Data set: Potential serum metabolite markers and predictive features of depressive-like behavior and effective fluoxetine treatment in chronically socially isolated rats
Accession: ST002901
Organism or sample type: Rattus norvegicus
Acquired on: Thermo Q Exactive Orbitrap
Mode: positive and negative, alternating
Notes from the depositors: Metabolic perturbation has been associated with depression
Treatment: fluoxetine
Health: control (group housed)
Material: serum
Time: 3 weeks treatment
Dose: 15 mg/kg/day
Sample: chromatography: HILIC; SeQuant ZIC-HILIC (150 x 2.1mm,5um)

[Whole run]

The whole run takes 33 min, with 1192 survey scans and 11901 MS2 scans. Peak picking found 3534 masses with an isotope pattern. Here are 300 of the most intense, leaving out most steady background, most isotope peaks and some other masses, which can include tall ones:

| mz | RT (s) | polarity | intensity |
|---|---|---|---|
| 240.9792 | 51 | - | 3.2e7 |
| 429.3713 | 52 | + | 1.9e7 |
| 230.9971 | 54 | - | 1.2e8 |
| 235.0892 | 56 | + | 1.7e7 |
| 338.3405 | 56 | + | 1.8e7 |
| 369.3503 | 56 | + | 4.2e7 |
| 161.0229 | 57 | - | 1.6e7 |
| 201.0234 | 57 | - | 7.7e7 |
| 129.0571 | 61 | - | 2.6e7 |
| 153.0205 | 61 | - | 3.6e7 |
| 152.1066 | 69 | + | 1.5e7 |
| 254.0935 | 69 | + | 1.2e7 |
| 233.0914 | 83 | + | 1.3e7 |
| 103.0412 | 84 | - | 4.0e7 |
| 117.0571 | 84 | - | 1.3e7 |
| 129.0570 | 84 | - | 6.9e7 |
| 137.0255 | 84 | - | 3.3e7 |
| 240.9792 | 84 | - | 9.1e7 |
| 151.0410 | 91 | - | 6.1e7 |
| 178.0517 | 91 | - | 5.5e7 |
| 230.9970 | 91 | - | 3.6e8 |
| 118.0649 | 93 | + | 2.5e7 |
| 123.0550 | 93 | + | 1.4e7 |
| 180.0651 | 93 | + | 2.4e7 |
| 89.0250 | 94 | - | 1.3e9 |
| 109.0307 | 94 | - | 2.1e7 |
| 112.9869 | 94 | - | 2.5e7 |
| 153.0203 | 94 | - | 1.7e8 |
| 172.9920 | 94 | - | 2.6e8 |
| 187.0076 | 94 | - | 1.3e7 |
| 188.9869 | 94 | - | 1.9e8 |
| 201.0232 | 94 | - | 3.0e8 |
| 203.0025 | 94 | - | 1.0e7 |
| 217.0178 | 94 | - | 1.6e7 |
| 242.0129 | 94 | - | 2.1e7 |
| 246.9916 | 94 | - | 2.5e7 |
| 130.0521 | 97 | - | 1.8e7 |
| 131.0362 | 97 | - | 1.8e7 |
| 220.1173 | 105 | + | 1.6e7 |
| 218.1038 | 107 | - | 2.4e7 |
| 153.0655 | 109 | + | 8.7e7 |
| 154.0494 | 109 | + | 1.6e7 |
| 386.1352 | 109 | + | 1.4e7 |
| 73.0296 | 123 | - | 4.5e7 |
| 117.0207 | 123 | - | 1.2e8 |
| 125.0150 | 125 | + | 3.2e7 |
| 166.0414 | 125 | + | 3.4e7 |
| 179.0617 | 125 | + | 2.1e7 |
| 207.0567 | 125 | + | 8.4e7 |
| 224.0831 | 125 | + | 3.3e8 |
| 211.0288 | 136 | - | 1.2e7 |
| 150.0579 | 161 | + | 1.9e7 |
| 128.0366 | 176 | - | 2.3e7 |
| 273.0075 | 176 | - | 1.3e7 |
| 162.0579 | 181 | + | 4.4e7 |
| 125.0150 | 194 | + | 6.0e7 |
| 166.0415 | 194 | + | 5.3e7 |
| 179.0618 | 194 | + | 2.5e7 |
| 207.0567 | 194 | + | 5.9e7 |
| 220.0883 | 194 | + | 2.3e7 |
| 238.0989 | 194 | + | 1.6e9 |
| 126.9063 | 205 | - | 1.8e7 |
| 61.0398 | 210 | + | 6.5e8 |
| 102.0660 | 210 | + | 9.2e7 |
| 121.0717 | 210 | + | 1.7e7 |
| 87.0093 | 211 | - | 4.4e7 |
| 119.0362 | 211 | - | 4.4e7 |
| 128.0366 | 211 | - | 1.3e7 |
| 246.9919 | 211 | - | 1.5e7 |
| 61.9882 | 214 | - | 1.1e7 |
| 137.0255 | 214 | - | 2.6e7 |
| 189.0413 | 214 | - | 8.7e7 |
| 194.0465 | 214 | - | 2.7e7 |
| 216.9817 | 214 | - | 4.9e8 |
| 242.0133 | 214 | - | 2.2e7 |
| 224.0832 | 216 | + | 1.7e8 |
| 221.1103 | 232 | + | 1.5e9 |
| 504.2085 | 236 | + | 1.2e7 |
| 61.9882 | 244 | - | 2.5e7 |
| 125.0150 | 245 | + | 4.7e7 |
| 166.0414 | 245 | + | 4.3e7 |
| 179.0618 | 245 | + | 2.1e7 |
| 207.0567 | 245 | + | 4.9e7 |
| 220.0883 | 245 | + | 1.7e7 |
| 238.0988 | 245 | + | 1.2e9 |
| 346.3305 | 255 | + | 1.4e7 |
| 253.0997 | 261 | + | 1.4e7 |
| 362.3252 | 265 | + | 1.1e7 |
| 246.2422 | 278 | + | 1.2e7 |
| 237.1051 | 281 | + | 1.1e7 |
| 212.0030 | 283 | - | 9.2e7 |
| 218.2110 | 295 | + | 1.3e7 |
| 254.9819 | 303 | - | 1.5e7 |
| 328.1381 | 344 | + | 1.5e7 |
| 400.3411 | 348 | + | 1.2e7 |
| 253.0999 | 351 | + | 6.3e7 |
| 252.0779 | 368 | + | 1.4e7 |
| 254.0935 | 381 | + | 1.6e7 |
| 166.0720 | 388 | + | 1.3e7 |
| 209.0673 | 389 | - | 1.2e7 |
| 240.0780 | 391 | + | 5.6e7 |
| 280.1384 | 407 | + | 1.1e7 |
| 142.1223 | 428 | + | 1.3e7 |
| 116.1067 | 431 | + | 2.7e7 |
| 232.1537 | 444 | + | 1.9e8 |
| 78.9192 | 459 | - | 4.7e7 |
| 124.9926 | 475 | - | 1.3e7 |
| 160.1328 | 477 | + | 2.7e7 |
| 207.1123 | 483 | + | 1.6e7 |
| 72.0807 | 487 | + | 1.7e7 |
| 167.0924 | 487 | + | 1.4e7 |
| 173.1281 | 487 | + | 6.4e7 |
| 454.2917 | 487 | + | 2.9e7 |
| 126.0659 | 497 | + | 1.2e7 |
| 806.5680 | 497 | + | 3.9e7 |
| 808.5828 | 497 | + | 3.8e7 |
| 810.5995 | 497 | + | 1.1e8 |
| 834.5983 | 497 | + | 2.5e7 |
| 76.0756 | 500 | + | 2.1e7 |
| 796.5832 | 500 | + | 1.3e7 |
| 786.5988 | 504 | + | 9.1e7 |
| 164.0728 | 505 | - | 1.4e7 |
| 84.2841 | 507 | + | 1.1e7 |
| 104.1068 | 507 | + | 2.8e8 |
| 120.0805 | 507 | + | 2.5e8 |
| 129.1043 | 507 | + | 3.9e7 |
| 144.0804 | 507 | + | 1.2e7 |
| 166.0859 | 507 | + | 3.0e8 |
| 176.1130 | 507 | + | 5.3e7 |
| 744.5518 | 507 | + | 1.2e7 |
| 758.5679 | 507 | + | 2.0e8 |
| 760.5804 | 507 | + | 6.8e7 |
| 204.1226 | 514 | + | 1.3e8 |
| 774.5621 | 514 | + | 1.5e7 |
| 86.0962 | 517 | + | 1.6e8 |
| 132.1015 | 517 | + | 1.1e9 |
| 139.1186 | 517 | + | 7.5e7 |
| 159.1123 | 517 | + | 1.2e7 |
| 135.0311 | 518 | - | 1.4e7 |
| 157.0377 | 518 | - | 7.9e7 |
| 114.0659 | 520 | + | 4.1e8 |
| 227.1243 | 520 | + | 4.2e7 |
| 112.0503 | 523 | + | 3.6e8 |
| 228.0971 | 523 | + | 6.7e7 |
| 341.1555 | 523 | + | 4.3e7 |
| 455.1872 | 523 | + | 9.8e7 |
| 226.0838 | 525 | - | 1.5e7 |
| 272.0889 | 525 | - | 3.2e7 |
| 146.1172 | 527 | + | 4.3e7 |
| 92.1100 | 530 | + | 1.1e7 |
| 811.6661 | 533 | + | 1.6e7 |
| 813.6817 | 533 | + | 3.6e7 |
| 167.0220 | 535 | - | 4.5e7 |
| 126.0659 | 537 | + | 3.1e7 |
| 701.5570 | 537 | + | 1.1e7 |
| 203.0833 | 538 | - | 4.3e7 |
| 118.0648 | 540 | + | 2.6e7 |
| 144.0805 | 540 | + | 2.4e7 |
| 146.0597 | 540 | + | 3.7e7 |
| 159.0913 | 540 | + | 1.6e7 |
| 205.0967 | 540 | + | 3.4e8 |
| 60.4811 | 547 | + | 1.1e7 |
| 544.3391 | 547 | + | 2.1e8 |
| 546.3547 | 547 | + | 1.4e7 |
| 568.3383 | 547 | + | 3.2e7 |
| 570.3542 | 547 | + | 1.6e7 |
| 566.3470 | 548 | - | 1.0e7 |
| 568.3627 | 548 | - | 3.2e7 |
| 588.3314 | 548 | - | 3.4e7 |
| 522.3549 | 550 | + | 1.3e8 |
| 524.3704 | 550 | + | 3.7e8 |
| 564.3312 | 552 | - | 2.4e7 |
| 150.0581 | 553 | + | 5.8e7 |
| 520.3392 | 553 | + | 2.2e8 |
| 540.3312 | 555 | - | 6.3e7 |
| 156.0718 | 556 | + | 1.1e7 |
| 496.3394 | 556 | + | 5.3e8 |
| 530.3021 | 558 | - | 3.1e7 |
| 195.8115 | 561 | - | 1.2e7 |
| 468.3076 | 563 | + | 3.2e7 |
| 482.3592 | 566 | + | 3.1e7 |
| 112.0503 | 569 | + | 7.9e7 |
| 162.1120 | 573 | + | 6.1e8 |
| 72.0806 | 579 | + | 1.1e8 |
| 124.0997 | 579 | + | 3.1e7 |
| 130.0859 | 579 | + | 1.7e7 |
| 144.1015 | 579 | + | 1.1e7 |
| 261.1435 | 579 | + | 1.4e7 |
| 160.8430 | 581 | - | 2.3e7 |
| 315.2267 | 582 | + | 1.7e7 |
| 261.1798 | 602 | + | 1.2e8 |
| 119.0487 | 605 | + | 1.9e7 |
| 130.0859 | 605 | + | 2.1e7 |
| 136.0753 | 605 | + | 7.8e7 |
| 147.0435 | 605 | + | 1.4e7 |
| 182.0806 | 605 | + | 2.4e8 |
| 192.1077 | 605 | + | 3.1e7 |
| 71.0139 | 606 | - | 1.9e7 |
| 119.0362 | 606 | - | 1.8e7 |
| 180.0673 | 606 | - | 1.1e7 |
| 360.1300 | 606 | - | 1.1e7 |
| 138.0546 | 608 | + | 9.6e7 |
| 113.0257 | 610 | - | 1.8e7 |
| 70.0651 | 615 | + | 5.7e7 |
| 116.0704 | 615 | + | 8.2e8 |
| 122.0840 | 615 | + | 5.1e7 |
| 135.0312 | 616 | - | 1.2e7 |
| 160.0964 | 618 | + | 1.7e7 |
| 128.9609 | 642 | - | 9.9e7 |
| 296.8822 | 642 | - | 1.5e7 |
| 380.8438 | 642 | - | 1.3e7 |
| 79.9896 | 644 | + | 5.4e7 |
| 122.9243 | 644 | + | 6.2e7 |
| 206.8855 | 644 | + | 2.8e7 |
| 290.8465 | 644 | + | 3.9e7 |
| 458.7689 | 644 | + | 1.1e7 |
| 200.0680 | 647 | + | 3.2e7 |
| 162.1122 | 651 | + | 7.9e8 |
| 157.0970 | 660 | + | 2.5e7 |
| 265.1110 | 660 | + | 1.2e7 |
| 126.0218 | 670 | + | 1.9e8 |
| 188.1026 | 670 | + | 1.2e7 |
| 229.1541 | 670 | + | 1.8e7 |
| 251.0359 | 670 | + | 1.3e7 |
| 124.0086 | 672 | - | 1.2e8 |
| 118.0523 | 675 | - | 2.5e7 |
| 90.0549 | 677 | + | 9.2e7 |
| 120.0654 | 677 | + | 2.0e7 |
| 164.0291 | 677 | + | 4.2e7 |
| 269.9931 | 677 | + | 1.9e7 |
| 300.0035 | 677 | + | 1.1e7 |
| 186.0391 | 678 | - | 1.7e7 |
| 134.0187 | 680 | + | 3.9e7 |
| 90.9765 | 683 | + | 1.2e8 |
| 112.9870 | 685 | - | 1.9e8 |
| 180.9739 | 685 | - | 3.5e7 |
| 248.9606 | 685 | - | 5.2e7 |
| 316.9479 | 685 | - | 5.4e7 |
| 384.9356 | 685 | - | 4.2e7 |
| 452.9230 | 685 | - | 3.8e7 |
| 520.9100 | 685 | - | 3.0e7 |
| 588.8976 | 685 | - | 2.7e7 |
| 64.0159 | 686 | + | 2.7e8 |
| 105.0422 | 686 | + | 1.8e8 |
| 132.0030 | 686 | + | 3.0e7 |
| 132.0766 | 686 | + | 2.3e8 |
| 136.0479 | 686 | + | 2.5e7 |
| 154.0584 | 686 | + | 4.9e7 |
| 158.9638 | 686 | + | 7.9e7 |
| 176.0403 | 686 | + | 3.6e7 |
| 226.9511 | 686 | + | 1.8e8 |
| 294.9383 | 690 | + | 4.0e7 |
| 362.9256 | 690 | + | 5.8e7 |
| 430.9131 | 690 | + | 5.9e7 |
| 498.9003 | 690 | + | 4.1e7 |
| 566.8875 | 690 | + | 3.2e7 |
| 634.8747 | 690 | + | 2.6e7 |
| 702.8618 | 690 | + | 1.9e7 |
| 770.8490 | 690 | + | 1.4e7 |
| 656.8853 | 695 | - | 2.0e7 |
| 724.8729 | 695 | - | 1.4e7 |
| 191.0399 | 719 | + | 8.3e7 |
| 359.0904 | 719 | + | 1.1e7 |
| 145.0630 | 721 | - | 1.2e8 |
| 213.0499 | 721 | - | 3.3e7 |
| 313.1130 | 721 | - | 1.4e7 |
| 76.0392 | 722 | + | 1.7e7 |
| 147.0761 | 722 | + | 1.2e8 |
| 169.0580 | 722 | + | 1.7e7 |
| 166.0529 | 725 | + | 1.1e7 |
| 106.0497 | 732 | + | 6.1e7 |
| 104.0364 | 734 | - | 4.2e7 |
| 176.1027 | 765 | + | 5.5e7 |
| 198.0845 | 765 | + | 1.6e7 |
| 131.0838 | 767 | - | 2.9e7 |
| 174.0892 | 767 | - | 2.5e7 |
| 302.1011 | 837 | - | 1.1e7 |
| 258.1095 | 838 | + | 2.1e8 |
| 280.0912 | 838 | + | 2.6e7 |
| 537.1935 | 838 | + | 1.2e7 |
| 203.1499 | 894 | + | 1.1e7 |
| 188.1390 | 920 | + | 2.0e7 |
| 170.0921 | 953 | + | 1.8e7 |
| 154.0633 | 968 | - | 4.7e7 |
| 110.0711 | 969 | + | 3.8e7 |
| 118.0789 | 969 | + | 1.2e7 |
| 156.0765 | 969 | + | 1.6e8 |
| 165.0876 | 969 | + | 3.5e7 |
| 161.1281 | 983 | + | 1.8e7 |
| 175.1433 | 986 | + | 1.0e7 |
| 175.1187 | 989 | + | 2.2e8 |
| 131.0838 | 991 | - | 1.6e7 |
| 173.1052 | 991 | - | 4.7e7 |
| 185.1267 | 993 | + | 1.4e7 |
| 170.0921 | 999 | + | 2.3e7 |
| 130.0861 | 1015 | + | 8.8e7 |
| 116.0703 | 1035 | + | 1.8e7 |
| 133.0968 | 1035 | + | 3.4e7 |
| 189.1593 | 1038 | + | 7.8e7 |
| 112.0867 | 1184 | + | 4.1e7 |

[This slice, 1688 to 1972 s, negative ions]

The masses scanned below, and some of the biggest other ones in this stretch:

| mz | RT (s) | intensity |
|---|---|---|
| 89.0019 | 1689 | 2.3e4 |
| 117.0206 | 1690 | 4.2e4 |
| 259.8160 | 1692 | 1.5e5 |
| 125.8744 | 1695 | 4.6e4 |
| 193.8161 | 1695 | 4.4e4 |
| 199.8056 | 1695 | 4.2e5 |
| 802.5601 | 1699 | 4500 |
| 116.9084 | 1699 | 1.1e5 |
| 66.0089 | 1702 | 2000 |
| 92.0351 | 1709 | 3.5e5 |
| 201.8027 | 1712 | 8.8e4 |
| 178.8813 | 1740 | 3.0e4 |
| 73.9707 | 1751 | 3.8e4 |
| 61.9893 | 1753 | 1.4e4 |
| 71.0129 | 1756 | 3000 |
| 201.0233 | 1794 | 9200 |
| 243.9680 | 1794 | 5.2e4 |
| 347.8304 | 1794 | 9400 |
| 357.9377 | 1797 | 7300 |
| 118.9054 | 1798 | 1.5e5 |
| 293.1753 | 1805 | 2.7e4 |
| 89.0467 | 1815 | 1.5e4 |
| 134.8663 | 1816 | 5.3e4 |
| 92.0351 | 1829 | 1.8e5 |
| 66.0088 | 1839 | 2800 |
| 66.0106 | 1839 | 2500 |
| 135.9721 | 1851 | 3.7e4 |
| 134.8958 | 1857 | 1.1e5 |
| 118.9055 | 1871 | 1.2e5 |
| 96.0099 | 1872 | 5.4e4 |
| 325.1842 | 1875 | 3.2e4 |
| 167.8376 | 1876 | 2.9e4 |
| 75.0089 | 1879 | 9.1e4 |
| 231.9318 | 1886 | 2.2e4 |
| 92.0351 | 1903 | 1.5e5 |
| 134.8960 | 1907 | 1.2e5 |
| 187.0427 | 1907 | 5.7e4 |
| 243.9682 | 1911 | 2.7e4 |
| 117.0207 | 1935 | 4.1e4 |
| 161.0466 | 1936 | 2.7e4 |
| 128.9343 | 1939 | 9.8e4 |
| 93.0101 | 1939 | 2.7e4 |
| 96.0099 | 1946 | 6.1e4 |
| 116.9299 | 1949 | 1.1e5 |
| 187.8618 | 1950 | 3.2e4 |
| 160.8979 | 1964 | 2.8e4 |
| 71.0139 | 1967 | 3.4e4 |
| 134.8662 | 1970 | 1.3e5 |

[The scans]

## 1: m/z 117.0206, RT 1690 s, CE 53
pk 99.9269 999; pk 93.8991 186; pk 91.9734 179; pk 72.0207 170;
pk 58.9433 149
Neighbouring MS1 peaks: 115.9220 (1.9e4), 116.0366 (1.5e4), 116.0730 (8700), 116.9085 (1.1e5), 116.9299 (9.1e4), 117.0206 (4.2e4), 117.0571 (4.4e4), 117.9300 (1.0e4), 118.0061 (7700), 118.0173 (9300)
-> Reads as inorganic or metal-containing ion. Confidence 0.65. The spectrum may be mixed.

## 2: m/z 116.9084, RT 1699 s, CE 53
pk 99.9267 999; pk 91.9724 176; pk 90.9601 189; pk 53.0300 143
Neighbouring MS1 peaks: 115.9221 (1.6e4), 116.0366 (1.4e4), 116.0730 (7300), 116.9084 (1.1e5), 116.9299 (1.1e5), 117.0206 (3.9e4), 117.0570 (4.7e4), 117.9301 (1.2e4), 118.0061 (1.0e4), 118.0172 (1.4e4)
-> Reads as inorganic or metal-containing ion. Confidence 0.65. The spectrum may be mixed.

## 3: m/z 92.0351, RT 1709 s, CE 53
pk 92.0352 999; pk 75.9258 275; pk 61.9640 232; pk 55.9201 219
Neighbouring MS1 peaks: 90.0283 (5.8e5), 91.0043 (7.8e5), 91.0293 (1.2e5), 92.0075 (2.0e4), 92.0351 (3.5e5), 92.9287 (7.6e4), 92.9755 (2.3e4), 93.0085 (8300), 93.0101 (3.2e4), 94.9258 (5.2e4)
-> Best ion formula, uncertain: C2H6NO3-.

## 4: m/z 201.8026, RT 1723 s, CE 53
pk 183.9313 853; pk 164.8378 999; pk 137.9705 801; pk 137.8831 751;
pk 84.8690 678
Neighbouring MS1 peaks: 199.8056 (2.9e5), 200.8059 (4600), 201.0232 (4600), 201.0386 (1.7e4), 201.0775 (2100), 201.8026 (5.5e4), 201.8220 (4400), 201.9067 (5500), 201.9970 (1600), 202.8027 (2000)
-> Reads as inorganic or metal-containing ion. Confidence 0.65.

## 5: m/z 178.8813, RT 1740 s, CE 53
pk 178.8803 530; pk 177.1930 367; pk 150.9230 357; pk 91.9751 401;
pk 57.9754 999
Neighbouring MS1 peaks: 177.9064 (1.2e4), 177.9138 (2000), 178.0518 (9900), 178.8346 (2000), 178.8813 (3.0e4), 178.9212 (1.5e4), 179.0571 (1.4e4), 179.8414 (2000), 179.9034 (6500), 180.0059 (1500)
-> Reads as inorganic or metal-containing ion. Confidence 0.65. The spectrum may be mixed.

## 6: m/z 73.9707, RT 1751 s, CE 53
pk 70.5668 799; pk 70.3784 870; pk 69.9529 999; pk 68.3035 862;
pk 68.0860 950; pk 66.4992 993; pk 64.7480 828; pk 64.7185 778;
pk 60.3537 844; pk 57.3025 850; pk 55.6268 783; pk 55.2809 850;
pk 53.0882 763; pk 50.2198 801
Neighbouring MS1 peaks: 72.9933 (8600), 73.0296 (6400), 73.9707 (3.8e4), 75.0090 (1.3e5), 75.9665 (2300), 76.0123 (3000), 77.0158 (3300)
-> Reads as inorganic or metal-containing ion. Confidence 0.65.

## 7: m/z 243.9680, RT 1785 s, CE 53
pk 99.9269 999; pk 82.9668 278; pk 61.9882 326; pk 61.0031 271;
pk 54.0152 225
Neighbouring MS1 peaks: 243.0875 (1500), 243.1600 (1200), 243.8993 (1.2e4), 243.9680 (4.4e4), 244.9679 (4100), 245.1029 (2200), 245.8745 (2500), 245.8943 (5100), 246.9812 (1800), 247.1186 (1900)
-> Reads as inorganic or metal-containing ion. Confidence 0.65.

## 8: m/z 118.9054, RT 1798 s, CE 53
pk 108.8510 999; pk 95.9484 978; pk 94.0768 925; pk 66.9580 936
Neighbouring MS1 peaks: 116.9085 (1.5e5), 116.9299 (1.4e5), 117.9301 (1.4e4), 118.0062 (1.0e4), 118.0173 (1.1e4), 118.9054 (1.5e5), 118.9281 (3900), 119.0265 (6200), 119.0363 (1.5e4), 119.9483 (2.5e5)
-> Reads as inorganic or metal-containing ion. Confidence 0.65.

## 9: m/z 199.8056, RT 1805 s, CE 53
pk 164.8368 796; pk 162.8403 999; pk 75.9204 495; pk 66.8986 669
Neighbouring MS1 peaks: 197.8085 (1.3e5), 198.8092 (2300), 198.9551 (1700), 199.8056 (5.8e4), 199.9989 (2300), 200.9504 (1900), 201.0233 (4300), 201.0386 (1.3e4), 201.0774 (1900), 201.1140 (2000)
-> Reads as inorganic or metal-containing ion. Confidence 0.65.

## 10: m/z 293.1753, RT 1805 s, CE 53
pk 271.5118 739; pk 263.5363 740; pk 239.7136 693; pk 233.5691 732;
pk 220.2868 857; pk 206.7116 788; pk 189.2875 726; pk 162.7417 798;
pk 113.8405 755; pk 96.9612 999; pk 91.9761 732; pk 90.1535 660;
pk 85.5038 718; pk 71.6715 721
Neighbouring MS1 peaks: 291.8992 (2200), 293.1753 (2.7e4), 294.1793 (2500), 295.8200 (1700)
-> Best ion formula, uncertain: C17H25O4-. Some main peaks are unassigned, so the spectrum may be mixed.

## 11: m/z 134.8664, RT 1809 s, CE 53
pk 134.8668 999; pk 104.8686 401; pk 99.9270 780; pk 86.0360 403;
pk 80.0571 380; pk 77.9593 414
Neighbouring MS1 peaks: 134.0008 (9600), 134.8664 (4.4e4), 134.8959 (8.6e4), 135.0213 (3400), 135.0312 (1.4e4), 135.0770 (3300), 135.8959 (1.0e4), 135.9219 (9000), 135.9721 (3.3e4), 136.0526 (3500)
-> Reads as inorganic or metal-containing ion. Confidence 0.65. The spectrum may be mixed.

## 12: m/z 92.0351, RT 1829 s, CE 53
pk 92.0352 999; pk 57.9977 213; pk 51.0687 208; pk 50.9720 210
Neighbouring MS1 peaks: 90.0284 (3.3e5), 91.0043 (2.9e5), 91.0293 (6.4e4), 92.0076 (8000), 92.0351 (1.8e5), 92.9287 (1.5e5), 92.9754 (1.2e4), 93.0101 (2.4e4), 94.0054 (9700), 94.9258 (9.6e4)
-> Best ion formula, uncertain: C2H6NO3-.

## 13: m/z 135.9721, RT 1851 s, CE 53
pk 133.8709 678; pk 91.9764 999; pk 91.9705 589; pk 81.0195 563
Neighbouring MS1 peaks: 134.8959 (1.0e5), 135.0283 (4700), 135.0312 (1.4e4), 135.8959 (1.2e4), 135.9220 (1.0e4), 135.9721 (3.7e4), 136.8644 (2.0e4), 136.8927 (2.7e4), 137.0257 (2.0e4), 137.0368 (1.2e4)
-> Reads as inorganic or metal-containing ion. Confidence 0.65.

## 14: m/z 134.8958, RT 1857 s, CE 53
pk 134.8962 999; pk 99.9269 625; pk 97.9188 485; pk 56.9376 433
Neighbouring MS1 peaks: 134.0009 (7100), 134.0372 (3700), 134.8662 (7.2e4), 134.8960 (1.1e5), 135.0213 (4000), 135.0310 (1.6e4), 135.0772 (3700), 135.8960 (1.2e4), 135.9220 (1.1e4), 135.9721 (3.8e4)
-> Reads as inorganic or metal-containing ion. This scan alone may not settle the call. Confidence 0.78.

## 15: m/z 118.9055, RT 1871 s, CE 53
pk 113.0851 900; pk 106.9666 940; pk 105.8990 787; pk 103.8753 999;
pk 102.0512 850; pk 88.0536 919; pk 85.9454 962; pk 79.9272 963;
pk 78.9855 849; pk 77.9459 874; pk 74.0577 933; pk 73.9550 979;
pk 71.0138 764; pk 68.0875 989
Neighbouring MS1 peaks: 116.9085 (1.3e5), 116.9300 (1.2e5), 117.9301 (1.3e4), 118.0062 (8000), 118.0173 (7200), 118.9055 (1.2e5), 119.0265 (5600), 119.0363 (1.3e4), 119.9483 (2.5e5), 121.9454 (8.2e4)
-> Reads as inorganic or metal-containing ion. Confidence 0.65.

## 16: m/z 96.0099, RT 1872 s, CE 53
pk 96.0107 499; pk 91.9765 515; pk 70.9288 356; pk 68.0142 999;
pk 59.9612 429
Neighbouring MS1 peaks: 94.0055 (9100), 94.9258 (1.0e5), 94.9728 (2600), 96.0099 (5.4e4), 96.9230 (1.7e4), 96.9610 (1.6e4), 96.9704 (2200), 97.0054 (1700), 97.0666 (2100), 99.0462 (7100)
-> Reads as inorganic or metal-containing ion. Confidence 0.65.

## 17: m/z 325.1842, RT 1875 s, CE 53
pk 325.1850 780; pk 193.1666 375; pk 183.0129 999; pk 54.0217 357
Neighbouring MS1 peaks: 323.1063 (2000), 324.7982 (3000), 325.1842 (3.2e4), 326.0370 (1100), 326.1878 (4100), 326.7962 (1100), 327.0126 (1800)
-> Ion C18H29O3S-, likely [M-H]- of C18H30O3S; structure open. Confidence 0.92. Class: Benzene and substituted derivatives. This scan alone may not settle the call.
Fragment ions: 183.0129 C8H7O3S-; 325.1850 precursor
Ranked candidates for C18H30O3S [M-H]-: 4-dodecan-3-ylbenzenesulfonic acid, CCCCCCCCCC(CC)c1ccc(S(=O)(=O)O)cc1, p=12%; 2-dodecan-3-ylbenzenesulfonic acid, CCCCCCCCCC(CC)c1ccccc1S(=O)(=O)O, p=5%; 4-dodecan-2-ylbenzenesulfonic acid, CCCCCCCCCCC(C)c1ccc(S(=O)(=O)O)cc1, p=4%; not listed, p=79%

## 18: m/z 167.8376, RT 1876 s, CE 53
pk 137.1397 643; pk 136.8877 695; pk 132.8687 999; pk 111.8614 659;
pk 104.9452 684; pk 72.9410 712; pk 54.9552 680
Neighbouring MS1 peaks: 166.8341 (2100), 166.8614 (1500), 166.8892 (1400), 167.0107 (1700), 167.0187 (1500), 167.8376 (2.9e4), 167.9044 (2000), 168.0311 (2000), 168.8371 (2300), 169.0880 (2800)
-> Reads as inorganic or metal-containing ion. Confidence 0.65.

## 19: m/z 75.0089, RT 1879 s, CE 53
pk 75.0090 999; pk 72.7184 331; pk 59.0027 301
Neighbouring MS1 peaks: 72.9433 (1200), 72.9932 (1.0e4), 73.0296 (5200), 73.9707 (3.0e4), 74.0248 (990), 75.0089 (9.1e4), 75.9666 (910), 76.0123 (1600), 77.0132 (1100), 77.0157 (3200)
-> Best ion formula, uncertain: C2H3O3-. May be an in-source fragment.

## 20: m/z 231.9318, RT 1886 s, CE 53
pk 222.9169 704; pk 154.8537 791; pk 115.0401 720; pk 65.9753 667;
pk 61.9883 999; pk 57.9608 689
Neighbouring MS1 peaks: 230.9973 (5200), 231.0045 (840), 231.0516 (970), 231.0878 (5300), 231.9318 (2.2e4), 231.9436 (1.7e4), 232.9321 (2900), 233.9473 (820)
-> Reads as inorganic or metal-containing ion. Confidence 0.65.

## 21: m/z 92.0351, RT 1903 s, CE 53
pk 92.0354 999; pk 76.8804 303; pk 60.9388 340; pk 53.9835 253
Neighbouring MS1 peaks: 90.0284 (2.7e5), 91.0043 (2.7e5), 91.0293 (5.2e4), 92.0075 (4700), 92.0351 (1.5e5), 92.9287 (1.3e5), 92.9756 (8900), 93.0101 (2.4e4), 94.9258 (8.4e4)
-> Best ion formula, uncertain: C2H6NO3-.

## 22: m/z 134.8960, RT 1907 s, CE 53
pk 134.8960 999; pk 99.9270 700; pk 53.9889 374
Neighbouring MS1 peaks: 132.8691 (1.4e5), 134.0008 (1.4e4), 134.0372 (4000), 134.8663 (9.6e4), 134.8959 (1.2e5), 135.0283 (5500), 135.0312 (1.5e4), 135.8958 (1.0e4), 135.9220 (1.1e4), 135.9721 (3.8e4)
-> Reads as inorganic or metal-containing ion. This scan alone may not settle the call. Confidence 0.78. The spectrum may be mixed.

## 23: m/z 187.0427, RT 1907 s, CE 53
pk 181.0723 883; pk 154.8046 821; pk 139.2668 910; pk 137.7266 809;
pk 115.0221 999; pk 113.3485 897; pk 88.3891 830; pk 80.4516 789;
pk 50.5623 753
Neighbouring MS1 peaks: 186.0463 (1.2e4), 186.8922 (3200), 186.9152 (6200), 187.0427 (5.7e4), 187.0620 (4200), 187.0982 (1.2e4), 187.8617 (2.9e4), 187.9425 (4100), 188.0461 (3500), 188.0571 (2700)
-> Best ion formula, uncertain: C8H11O3S-. This scan alone may not settle the call. Some main peaks are unassigned, so the spectrum may be mixed.

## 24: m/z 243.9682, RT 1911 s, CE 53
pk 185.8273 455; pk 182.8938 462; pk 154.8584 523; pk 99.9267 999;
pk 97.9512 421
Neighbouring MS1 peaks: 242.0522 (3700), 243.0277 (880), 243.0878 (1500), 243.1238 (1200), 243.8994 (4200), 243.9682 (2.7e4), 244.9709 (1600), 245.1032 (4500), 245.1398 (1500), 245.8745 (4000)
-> Reads as inorganic or metal-containing ion. Confidence 0.65.

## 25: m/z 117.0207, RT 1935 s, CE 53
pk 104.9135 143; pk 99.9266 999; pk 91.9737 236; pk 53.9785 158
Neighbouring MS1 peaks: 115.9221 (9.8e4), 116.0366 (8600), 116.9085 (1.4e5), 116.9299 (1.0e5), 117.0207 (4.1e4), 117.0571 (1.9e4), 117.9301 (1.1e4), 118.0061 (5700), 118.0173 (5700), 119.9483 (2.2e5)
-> Reads as inorganic or metal-containing ion. Confidence 0.65. The spectrum may be mixed.

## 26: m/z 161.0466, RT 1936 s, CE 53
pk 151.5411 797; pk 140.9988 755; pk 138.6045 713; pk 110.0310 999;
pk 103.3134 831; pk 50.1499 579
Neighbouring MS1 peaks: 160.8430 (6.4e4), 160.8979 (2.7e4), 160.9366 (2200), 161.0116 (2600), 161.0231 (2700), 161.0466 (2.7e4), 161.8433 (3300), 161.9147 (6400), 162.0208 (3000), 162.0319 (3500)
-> Best ion formula, uncertain: C7H5N4O-. This scan alone may not settle the call. Some main peaks are unassigned, so the spectrum may be mixed. The spectrum may be mixed.

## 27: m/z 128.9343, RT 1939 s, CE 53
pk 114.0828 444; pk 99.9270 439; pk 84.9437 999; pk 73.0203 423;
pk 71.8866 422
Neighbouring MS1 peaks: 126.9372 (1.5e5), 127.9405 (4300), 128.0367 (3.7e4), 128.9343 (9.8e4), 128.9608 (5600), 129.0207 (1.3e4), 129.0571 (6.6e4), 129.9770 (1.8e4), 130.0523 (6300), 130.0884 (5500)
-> Reads as inorganic or metal-containing ion. Confidence 0.65.

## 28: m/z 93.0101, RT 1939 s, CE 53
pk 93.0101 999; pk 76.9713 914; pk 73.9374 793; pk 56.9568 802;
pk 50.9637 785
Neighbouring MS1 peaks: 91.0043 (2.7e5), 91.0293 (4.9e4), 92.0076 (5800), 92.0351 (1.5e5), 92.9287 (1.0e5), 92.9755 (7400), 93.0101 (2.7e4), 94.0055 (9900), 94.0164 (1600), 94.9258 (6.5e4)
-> Reads as inorganic or metal-containing ion. Confidence 0.65. The spectrum may be mixed.

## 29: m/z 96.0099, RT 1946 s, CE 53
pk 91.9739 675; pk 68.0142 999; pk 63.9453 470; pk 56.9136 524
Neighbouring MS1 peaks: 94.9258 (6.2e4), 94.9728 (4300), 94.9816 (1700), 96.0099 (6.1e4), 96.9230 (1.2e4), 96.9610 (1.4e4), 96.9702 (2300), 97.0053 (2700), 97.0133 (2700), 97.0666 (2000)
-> Reads as inorganic or metal-containing ion. Confidence 0.65.

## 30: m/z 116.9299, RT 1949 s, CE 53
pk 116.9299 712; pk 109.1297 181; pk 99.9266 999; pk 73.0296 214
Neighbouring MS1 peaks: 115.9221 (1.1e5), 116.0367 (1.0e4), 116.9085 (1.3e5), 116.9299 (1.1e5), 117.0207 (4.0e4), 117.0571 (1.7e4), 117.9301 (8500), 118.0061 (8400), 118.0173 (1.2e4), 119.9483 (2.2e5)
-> Reads as inorganic or metal-containing ion. This scan alone may not settle the call. Confidence 0.78. The spectrum may be mixed.

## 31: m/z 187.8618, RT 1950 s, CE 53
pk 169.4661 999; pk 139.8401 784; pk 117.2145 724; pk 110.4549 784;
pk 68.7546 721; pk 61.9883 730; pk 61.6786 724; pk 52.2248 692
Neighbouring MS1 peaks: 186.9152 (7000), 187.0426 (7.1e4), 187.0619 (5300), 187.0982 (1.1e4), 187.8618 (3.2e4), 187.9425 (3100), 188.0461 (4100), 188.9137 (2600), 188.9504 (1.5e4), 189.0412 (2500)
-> Reads as inorganic or metal-containing ion. This scan alone may not settle the call. Confidence 0.78.

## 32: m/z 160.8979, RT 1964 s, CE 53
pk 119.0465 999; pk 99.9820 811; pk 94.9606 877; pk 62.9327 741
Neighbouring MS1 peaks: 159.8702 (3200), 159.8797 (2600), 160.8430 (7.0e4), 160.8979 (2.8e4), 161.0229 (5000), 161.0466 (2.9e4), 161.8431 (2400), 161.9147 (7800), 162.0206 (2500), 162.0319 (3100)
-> Reads as inorganic or metal-containing ion. Confidence 0.65. The spectrum may be mixed.

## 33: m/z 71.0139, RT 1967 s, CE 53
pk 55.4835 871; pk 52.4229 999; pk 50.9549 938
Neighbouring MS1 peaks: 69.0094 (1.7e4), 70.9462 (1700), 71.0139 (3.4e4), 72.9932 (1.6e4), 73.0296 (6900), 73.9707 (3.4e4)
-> Best ion formula, uncertain: C3H3O2-. This ion alone may not settle the call. Some main peaks are unassigned, so the spectrum may be mixed.

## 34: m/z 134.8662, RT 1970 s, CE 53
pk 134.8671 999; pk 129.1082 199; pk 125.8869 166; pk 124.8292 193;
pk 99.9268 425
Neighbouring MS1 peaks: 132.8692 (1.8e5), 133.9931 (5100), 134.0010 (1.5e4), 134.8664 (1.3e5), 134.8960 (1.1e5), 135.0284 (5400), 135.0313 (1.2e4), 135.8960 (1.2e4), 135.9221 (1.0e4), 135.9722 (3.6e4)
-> Reads as inorganic or metal-containing ion. Confidence 0.65. The spectrum may be mixed.

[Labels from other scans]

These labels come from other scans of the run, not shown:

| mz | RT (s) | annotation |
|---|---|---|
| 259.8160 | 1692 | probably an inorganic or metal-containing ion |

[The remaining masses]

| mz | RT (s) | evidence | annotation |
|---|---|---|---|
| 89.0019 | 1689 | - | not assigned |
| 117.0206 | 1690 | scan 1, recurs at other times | probably an inorganic or metal-containing ion (perhaps background, or a peak's tail) |
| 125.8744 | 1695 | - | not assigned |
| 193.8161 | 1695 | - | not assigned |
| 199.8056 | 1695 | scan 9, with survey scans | probably an isotope peak of 197.8086 |
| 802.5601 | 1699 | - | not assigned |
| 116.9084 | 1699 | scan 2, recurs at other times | probably an inorganic or metal-containing ion (perhaps background, or a peak's tail) |
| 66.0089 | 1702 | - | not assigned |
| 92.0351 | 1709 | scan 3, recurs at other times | tentatively C2H6NO3- (perhaps background, or a peak's tail) |
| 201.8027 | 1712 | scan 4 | probably an inorganic or metal-containing ion |
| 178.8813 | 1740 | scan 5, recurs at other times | probably an inorganic or metal-containing ion (perhaps background, or a peak's tail) |
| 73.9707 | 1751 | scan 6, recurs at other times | probably an inorganic or metal-containing ion (perhaps background, or a peak's tail) |
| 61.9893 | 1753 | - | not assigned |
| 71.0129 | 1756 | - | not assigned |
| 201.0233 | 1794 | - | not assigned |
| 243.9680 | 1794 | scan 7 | probably an inorganic or metal-containing ion |
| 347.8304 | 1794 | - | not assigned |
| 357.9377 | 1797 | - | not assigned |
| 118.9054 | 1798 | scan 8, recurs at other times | probably an inorganic or metal-containing ion (perhaps background, or a peak's tail) |
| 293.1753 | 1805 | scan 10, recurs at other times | tentatively C17H25O4- (the spectrum may be mixed) (perhaps background, or a peak's tail) |
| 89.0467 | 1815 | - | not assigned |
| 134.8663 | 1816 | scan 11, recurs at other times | probably an inorganic or metal-containing ion (perhaps background, or a peak's tail) |
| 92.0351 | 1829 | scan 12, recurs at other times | tentatively C2H6NO3- (perhaps background, or a peak's tail) |
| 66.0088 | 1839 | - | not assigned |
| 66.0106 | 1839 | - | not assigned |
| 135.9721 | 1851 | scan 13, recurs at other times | probably an inorganic or metal-containing ion (perhaps background, or a peak's tail) |
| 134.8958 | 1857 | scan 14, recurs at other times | probably an inorganic or metal-containing ion (perhaps background, or a peak's tail) |
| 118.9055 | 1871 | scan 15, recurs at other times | probably an inorganic or metal-containing ion (perhaps background, or a peak's tail) |
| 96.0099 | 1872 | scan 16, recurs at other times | probably an inorganic or metal-containing ion (perhaps background, or a peak's tail) |
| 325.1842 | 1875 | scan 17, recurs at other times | probably C18H30O3S [M-H]- (perhaps background, or a peak's tail) |
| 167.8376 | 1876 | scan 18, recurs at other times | probably an inorganic or metal-containing ion (perhaps background, or a peak's tail) |
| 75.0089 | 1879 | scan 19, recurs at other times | tentatively C2H3O3- (perhaps background, or a peak's tail) |
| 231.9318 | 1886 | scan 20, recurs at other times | probably an inorganic or metal-containing ion (perhaps background, or a peak's tail) |
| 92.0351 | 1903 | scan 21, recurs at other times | tentatively C2H6NO3- (perhaps background, or a peak's tail) |
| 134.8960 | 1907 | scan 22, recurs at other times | probably an inorganic or metal-containing ion (perhaps background, or a peak's tail) |
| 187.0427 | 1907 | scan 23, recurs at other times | tentatively C8H11O3S- (the spectrum may be mixed) (perhaps background, or a peak's tail) |
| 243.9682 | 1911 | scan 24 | probably an inorganic or metal-containing ion |
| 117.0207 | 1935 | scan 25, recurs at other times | probably an inorganic or metal-containing ion (perhaps background, or a peak's tail) |
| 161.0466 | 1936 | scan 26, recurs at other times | tentatively C7H5N4O- (the spectrum may be mixed) (perhaps background, or a peak's tail) |
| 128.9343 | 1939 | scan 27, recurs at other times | probably an inorganic or metal-containing ion (perhaps background, or a peak's tail) |
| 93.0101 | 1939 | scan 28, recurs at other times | probably an inorganic or metal-containing ion (perhaps background, or a peak's tail) |
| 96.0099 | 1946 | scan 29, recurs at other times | probably an inorganic or metal-containing ion (perhaps background, or a peak's tail) |
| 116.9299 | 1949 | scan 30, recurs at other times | probably an inorganic or metal-containing ion (perhaps background, or a peak's tail) |
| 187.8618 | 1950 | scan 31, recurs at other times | probably an inorganic or metal-containing ion (perhaps background, or a peak's tail) |
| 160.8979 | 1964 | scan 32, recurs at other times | probably an inorganic or metal-containing ion (perhaps background, or a peak's tail) |
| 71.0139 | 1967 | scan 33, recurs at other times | tentatively C3H3O2- (the spectrum may be mixed) (perhaps background, or a peak's tail) |
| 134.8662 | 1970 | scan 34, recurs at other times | probably an inorganic or metal-containing ion (perhaps background, or a peak's tail) |